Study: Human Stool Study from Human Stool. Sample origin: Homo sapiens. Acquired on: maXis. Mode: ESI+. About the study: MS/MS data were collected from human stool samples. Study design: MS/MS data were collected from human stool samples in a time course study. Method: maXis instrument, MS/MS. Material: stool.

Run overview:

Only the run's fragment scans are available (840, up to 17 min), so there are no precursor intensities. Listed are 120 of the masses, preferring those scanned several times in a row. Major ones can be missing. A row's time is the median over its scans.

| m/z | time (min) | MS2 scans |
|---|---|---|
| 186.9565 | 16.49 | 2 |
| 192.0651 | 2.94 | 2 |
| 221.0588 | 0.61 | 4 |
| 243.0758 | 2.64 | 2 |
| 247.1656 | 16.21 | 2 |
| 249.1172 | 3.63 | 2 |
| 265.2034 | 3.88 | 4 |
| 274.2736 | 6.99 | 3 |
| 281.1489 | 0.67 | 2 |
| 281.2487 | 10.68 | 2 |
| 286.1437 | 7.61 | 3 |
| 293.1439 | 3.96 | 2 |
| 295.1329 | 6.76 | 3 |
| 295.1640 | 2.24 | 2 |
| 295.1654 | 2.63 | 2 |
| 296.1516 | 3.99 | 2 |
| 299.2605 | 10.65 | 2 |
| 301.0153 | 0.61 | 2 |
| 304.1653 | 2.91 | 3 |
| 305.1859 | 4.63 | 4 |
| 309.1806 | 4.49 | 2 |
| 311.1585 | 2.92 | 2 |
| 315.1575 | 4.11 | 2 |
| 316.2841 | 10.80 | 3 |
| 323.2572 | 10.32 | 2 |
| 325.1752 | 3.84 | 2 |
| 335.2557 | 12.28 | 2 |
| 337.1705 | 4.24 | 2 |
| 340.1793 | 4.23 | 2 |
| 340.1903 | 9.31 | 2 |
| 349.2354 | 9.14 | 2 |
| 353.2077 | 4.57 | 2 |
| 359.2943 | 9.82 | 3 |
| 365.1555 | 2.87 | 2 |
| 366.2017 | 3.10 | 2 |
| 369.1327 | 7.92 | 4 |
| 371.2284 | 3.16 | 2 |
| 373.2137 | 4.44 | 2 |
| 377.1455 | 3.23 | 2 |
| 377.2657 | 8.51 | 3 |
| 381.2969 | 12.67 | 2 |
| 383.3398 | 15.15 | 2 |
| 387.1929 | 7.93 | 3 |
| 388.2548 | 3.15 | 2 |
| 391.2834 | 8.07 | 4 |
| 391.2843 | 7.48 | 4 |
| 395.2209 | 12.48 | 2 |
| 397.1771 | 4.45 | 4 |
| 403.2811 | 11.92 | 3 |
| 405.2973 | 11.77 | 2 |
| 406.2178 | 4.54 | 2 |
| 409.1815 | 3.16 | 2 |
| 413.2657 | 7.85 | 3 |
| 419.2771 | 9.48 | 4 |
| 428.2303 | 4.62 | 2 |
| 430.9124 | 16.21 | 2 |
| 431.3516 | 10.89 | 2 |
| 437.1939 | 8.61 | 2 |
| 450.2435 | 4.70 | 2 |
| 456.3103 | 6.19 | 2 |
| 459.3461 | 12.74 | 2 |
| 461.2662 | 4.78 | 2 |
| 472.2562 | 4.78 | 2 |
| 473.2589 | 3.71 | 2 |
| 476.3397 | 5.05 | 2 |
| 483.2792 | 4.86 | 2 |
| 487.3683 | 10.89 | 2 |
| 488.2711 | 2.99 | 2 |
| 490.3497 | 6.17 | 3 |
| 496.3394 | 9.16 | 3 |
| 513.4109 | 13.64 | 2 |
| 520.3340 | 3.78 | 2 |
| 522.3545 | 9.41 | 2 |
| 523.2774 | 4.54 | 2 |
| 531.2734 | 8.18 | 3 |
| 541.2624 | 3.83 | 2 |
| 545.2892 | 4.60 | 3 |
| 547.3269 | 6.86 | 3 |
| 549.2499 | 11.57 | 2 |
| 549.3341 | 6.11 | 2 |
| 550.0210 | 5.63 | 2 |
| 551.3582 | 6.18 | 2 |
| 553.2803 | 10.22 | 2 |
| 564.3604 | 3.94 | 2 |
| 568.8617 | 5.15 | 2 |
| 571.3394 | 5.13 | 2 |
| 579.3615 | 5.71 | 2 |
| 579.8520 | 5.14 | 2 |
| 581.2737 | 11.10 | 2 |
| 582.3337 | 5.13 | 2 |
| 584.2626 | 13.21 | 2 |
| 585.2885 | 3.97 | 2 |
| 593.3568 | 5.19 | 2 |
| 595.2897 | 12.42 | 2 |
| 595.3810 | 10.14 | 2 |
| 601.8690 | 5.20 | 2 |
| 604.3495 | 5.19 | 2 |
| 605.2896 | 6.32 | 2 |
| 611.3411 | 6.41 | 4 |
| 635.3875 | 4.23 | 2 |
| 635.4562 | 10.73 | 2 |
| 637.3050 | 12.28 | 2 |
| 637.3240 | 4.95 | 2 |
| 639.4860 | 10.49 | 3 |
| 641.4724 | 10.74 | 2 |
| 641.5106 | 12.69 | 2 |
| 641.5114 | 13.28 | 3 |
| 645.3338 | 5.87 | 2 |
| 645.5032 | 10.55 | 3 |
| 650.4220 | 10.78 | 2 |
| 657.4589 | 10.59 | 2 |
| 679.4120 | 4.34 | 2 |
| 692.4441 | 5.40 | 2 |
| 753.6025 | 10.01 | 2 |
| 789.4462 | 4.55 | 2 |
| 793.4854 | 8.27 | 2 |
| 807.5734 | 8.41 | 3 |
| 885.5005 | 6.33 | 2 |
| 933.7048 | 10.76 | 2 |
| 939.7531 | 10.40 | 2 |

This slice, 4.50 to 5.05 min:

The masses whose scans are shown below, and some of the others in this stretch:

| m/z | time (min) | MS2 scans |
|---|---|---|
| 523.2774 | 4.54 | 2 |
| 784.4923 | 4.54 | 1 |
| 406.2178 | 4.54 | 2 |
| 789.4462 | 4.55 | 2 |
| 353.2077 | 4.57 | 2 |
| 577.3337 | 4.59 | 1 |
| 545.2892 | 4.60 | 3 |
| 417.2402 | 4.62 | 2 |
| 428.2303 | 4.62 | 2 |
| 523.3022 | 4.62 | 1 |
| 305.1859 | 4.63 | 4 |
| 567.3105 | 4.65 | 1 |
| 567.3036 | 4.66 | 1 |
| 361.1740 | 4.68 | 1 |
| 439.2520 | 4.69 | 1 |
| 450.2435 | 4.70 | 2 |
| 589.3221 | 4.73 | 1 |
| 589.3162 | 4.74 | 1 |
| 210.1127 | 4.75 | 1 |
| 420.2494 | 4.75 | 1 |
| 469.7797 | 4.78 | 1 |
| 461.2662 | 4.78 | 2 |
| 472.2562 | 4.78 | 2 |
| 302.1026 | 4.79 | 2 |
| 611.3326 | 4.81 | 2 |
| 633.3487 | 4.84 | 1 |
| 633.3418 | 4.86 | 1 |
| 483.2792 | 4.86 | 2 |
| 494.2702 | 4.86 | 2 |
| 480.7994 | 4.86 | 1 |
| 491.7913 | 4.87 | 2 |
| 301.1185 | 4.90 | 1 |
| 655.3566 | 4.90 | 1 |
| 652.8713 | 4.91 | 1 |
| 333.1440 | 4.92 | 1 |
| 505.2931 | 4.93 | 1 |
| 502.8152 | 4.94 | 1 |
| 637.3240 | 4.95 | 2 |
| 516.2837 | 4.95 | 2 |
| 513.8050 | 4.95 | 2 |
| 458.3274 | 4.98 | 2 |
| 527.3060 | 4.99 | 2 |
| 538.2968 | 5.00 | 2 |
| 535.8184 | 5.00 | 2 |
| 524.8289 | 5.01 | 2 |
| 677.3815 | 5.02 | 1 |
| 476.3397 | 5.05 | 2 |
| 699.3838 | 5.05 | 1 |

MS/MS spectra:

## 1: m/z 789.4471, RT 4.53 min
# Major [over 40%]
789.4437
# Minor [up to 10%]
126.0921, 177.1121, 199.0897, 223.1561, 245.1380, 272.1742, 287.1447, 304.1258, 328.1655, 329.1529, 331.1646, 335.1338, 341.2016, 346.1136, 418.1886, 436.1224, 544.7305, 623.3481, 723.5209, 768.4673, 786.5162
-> Tentative composition C34H70NaO18+. Another ion of the same compound would help confirm this.

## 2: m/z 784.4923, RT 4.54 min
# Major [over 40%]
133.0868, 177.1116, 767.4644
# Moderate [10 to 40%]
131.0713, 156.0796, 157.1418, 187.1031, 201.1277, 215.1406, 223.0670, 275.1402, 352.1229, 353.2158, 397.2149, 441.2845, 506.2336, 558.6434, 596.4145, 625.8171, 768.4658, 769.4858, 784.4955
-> [M+NH4]+ of C34H70O18; a weak lead is HO-PEG17-OH, OCCOCCOCCOCCOCCOCCOCCOCCOCCOCCOCCOCCOCCOCCOCCOCCOCCO or something close to it. A better scan would help confirm this. Estimated probability 0.69.
Structure candidates for C34H70O18 [M+NH4]+, most likely first: 28% HO-PEG17-OH, OCCOCCOCCOCCOCCOCCOCCOCCOCCOCCOCCOCCOCCOCCOCCOCCOCCO; 72% not listed
Assigned peaks: 131.0713 C6H11O3+; 133.0868 C6H13O3+; 177.1116 C8H17O4+; 201.1277 C14H17O+; 352.1229 C13H22NO10+; 353.2158 C16H33O8+; 397.2149 C28H29O2+; 767.4644 C34H71O18+ loss of NH3; 784.4955 C34H74NO18+ precursor

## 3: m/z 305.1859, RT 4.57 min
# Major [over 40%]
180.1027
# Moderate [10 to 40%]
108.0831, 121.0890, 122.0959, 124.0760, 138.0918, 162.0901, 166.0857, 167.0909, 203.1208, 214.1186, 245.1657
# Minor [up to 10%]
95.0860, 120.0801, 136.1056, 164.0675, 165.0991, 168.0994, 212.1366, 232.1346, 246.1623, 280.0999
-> Tentative composition C17H25N2O3+. Estimated probability 0.62.
Assigned peaks: 95.0860 C7H11+; 120.0801 C8H10N+ loss of C9H15NO3; 121.0890 C8H11N+•; 122.0959 C8H12N+ loss of C9H13NO3; 124.0760 C7H10NO+ loss of C10H15NO2; 138.0918 C8H12NO+ loss of C9H13NO2; 166.0857 C9H12NO2+ loss of C8H13NO; 180.1027 C10H14NO2+ loss of C7H11NO; 232.1346 C14H18NO2+ loss of C3H7NO; 245.1657 C15H21N2O+ loss of C2H4O2

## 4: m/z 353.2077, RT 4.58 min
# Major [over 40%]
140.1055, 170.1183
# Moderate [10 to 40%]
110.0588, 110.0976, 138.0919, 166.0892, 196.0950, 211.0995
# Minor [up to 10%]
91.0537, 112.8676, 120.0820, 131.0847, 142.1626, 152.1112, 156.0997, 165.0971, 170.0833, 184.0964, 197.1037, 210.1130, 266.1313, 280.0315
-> Tentative composition C18H29N2O5+. A better scan would help confirm this.

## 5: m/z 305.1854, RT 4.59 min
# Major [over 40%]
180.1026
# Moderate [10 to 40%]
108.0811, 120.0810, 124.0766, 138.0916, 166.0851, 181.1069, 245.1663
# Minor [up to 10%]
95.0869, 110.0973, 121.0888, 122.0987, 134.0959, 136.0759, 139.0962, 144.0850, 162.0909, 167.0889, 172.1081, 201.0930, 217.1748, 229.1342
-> The ion is C17H25N2O3+. Estimated probability 0.98.
Assigned peaks: 108.0811 C7H10N+ loss of C10H15NO3; 110.0973 C7H12N+ loss of C10H13NO3; 120.0810 C8H10N+ loss of C9H15NO3; 124.0766 C7H10NO+ loss of C10H15NO2; 134.0959 C9H12N+ loss of C8H13NO3; 136.0759 C8H10NO+ loss of C9H15NO2; 138.0916 C8H12NO+ loss of C9H13NO2; 162.0909 C10H12NO+ loss of C7H13NO2; 180.1026 C10H14NO2+ loss of C7H11NO; 229.1342 C14H17N2O+ loss of C3H8O2; 245.1663 C15H21N2O+ loss of C2H4O2

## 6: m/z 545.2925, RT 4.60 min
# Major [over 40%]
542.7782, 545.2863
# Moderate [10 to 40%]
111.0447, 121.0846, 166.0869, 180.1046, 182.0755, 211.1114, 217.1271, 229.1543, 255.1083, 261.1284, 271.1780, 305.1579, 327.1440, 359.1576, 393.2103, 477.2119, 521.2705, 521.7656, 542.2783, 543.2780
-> Low-mass fragments fit 111.0447 C6H7O2+.

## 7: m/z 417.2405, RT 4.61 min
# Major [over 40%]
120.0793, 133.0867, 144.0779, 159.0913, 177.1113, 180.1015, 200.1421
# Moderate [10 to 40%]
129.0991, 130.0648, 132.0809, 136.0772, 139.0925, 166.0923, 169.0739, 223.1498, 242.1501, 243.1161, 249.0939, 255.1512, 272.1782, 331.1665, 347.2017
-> Low-mass fragments fit 159.0913 C10H11N2+, 133.0867 C6H13O3+, 132.0809 C9H10N+, 130.0648 C9H8N+.

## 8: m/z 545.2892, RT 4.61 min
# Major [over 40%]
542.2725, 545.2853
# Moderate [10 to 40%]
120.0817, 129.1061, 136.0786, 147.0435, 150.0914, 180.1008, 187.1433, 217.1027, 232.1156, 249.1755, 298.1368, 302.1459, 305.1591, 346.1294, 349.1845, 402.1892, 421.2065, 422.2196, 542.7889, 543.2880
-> Low-mass fragments fit 120.0817 C8H10N+.

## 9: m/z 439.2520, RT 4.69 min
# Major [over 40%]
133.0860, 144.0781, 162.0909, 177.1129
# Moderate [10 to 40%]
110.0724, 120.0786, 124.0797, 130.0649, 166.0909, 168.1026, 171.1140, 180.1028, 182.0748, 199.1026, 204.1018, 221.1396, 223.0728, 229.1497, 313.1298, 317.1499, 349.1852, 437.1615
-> Low-mass fragments fit 130.0649 C9H8N+.

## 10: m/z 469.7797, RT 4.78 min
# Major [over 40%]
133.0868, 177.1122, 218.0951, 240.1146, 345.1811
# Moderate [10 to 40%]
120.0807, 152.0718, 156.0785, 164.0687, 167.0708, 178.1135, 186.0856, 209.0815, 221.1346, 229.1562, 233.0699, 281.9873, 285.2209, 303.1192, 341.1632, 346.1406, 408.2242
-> Low-mass fragments fit 133.0868 C6H13O3+, 120.0807 C8H10N+.

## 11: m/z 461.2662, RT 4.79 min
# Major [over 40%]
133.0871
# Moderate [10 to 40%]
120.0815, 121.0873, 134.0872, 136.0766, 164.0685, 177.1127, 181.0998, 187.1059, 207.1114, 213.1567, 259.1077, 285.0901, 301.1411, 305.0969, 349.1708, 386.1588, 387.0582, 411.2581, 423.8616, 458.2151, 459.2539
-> Low-mass fragments fit 136.0766 C8H10NO+, 120.0815 C8H10N+.

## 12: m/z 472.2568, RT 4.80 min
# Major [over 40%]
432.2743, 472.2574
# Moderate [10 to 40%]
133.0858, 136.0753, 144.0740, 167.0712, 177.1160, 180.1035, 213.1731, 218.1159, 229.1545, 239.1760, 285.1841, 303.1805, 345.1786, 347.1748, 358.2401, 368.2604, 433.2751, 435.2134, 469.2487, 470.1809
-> Low-mass fragments fit 167.0712 C9H11O3+.

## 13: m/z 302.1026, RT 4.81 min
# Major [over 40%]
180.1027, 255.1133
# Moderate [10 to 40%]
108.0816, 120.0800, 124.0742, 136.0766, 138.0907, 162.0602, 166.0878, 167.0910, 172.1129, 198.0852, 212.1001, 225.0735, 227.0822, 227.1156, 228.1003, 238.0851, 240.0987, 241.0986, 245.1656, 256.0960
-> Tentative composition C16H16NO5+. A better scan would help confirm this.

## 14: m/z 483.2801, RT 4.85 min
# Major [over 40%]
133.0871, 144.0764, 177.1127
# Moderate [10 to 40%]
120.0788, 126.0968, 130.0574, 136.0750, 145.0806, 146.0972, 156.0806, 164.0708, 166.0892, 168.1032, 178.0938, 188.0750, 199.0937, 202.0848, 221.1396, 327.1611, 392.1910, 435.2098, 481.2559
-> Low-mass fragments fit 156.0806 C11H10N+, 146.0972 C10H12N+, 144.0764 C5H10N3O2+.

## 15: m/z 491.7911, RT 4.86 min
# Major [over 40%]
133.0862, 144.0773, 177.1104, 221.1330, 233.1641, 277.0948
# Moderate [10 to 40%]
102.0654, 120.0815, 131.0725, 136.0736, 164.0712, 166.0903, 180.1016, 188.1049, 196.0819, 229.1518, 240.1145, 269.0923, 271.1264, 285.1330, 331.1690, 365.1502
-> Low-mass fragments fit 120.0815 C8H10N+, 102.0654 C3H8N3O+.

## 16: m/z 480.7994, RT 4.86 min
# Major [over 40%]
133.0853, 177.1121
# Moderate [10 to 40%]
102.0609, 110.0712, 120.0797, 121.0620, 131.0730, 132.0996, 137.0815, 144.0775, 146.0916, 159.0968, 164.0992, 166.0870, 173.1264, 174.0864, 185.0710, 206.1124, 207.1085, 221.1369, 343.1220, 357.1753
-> Low-mass fragments fit 174.0864 C6H12N3O3+, 146.0916 C5H12N3O2+.

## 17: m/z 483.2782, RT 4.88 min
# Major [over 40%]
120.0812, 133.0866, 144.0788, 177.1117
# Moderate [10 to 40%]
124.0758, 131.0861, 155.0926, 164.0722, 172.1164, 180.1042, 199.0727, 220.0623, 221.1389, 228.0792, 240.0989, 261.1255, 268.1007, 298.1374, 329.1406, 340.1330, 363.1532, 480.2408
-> Low-mass fragments fit 133.0866 C6H13O3+, 131.0861 C10H11+, 120.0812 C8H10N+.

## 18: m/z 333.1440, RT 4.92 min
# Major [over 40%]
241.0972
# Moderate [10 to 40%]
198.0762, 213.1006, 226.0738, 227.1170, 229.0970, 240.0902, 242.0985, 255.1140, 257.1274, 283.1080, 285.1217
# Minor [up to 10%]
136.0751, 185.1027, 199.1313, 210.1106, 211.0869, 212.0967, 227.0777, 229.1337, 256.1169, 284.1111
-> Likely formula C17H20N2O5 ([M+H]+, ion C17H21N2O5+). Estimated probability 0.91.
Assigned peaks: 136.0751 C8H10NO+ loss of C9H11NO4; 198.0762 C9H12NO4+ loss of C8H9NO; 211.0869 C13H11N2O+ loss of C4H10O4; 213.1006 C10H15NO4+•; 226.0738 C13H10N2O2+•; 227.1170 C14H15N2O+ loss of C3H6O4; 229.0970 C13H13N2O2+ loss of C4H8O3; 229.1337 C14H17N2O+ loss of C3H4O4; 240.0902 C14H12N2O2+•; 241.0972 C14H13N2O2+ loss of C3H8O3; 255.1140 C15H15N2O2+ loss of C2H6O3; 257.1274 C15H17N2O2+ loss of C2H4O3; 283.1080 C16H15N2O3+; 285.1217 C16H17N2O3+ loss of CH4O2

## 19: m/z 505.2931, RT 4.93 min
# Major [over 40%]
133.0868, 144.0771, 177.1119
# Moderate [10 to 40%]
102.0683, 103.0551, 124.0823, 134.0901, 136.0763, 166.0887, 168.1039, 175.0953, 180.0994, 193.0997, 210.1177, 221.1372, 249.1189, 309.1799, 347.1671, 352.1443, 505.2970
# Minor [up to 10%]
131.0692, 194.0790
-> Low-mass fragments fit 136.0763 C8H10NO+, 133.0868 C6H13O3+, 103.0551 C8H7+.

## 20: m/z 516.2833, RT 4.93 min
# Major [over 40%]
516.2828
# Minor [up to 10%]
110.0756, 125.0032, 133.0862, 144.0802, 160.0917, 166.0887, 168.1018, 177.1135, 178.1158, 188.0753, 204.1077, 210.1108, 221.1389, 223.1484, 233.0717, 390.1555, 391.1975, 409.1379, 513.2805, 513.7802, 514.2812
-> Low-mass fragments fit 144.0802 C10H10N+, 133.0862 C6H13O3+.

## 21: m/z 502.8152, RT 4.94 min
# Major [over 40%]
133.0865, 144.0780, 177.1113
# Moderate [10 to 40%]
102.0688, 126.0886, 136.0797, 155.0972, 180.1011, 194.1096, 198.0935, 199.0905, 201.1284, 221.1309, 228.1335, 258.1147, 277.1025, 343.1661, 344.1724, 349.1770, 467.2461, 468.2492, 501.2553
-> Low-mass fragments fit 133.0865 C6H13O3+.

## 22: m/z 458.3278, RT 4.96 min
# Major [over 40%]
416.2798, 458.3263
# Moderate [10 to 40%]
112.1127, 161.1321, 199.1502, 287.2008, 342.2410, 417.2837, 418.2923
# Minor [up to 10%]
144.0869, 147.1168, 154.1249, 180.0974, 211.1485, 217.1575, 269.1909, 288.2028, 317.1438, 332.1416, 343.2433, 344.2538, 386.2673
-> Losses from the precursor: C3H6 to 416.2798. Low-mass fragments fit 161.1321 C12H17+, 147.1168 C11H15+, 112.1127 C7H14N+. Tentative formulas, best first: C28H44NO4+ 0.22.

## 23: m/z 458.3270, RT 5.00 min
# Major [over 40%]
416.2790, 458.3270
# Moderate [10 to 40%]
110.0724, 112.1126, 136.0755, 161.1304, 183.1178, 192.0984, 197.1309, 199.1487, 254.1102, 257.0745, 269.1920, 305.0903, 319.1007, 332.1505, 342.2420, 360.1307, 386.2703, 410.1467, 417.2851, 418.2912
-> Losses from the precursor: C3H6 to 416.2790. Low-mass fragments fit 112.1126 C7H14N+.

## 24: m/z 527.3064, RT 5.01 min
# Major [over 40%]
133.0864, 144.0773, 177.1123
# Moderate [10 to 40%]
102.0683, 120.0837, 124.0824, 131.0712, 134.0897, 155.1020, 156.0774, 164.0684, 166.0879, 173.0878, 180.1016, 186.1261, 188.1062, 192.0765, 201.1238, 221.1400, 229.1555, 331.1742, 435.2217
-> Low-mass fragments fit 133.0864 C6H13O3+, 131.0712 C6H11O3+.

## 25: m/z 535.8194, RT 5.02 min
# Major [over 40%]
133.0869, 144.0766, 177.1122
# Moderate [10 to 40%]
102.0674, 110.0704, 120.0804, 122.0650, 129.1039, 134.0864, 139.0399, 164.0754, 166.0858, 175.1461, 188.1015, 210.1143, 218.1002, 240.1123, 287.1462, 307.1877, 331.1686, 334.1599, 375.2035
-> Low-mass fragments fit 139.0399 C7H7O3+, 133.0869 C6H13O3+, 120.0804 C8H10N+.

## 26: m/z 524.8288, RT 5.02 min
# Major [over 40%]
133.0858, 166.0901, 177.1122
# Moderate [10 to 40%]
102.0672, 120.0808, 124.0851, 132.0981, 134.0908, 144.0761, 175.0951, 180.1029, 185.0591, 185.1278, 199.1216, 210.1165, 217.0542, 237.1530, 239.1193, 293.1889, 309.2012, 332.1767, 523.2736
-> Low-mass fragments fit 144.0761 C5H10N3O2+, 120.0808 C8H10N+.

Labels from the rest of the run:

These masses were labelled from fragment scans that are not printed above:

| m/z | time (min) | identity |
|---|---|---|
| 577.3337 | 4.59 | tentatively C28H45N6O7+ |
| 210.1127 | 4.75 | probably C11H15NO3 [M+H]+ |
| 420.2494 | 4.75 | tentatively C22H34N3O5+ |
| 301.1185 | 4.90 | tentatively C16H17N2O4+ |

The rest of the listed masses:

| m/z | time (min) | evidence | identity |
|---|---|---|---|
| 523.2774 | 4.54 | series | probably a PEG-type polymer or detergent, in a series 44.026 Da apart in neutral mass |
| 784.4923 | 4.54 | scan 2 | tentatively HO-PEG17-OH or an isomer, C34H70O18 [M+NH4]+, usually a lab contaminant |
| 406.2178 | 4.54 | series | probably a PEG-type polymer or detergent, in a series 44.026 Da apart in neutral mass |
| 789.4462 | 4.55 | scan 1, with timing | probably [M+Na]+ of the molecule that gives 784.4923 (tentatively HO-PEG17-OH or an isomer), usually a lab contaminant |
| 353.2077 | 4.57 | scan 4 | tentatively C18H29N2O5+ |
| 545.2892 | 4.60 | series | probably a PEG-type polymer or detergent, in a series 44.026 Da apart in neutral mass |
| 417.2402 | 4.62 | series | probably a PEG-type polymer or detergent, in a series 44.026 Da apart in neutral mass |
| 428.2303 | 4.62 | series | probably a PEG-type polymer or detergent, in a series 44.026 Da apart in neutral mass |
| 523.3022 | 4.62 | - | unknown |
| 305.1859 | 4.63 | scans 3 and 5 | tentatively C17H25N2O3+ |
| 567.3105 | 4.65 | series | probably a PEG-type polymer or detergent, in a series 44.026 Da apart in neutral mass |
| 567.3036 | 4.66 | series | probably a PEG-type polymer or detergent, in a series 44.026 Da apart in neutral mass |
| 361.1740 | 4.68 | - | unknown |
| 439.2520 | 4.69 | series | probably a PEG-type polymer or detergent, in a series 44.026 Da apart in neutral mass |
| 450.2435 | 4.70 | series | probably a PEG-type polymer or detergent, in a series 44.026 Da apart in neutral mass |
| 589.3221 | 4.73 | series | probably a PEG-type polymer or detergent, in a series 44.026 Da apart in neutral mass |
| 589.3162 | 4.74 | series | probably a PEG-type polymer or detergent, in a series 44.026 Da apart in neutral mass |
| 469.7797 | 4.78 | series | probably a PEG-type polymer or detergent, in a series 44.026 Da apart in neutral mass |
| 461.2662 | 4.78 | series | probably a PEG-type polymer or detergent, in a series 44.026 Da apart in neutral mass |
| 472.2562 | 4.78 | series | probably a PEG-type polymer or detergent, in a series 44.026 Da apart in neutral mass |
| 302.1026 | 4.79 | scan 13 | tentatively C16H16NO5+ |
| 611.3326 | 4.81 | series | probably a PEG-type polymer or detergent, in a series 44.026 Da apart in neutral mass |
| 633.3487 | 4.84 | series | probably a PEG-type polymer or detergent, in a series 44.026 Da apart in neutral mass |
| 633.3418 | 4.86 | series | probably a PEG-type polymer or detergent, in a series 44.026 Da apart in neutral mass |
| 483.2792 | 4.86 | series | probably a PEG-type polymer or detergent, in a series 44.026 Da apart in neutral mass |
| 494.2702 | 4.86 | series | probably a PEG-type polymer or detergent, in a series 44.026 Da apart in neutral mass |
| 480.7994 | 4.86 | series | probably a PEG-type polymer or detergent, in a series 44.026 Da apart in neutral mass |
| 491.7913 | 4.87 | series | probably a PEG-type polymer or detergent, in a series 44.026 Da apart in neutral mass |
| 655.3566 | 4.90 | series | probably a PEG-type polymer or detergent, in a series 44.026 Da apart in neutral mass |
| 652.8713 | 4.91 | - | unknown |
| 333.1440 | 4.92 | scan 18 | probably C17H20N2O5 [M+H]+ |
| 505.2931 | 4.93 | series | probably a PEG-type polymer or detergent, in a series 44.026 Da apart in neutral mass |
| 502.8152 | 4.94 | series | probably a PEG-type polymer or detergent, in a series 44.026 Da apart in neutral mass |
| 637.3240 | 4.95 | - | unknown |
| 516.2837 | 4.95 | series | probably a PEG-type polymer or detergent, in a series 44.026 Da apart in neutral mass |
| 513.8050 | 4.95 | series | probably a PEG-type polymer or detergent, in a series 44.026 Da apart in neutral mass |
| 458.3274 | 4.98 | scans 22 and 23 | unknown |
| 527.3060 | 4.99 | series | probably a PEG-type polymer or detergent, in a series 44.026 Da apart in neutral mass |
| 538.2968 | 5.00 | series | probably a PEG-type polymer or detergent, in a series 44.026 Da apart in neutral mass |
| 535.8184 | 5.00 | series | probably a PEG-type polymer or detergent, in a series 44.026 Da apart in neutral mass |
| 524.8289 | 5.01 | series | probably a PEG-type polymer or detergent, in a series 44.026 Da apart in neutral mass |
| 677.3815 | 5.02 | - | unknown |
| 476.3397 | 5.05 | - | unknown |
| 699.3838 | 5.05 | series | probably a PEG-type polymer or detergent, in a series 44.026 Da apart in neutral mass |

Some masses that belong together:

- At 4.54 min, 2 masses probably come from one molecule, tentatively HO-PEG17-OH or an isomer (C34H70O18), usually a lab contaminant: 784.4923 [M+NH4]+ and 789.4462 [M+Na]+.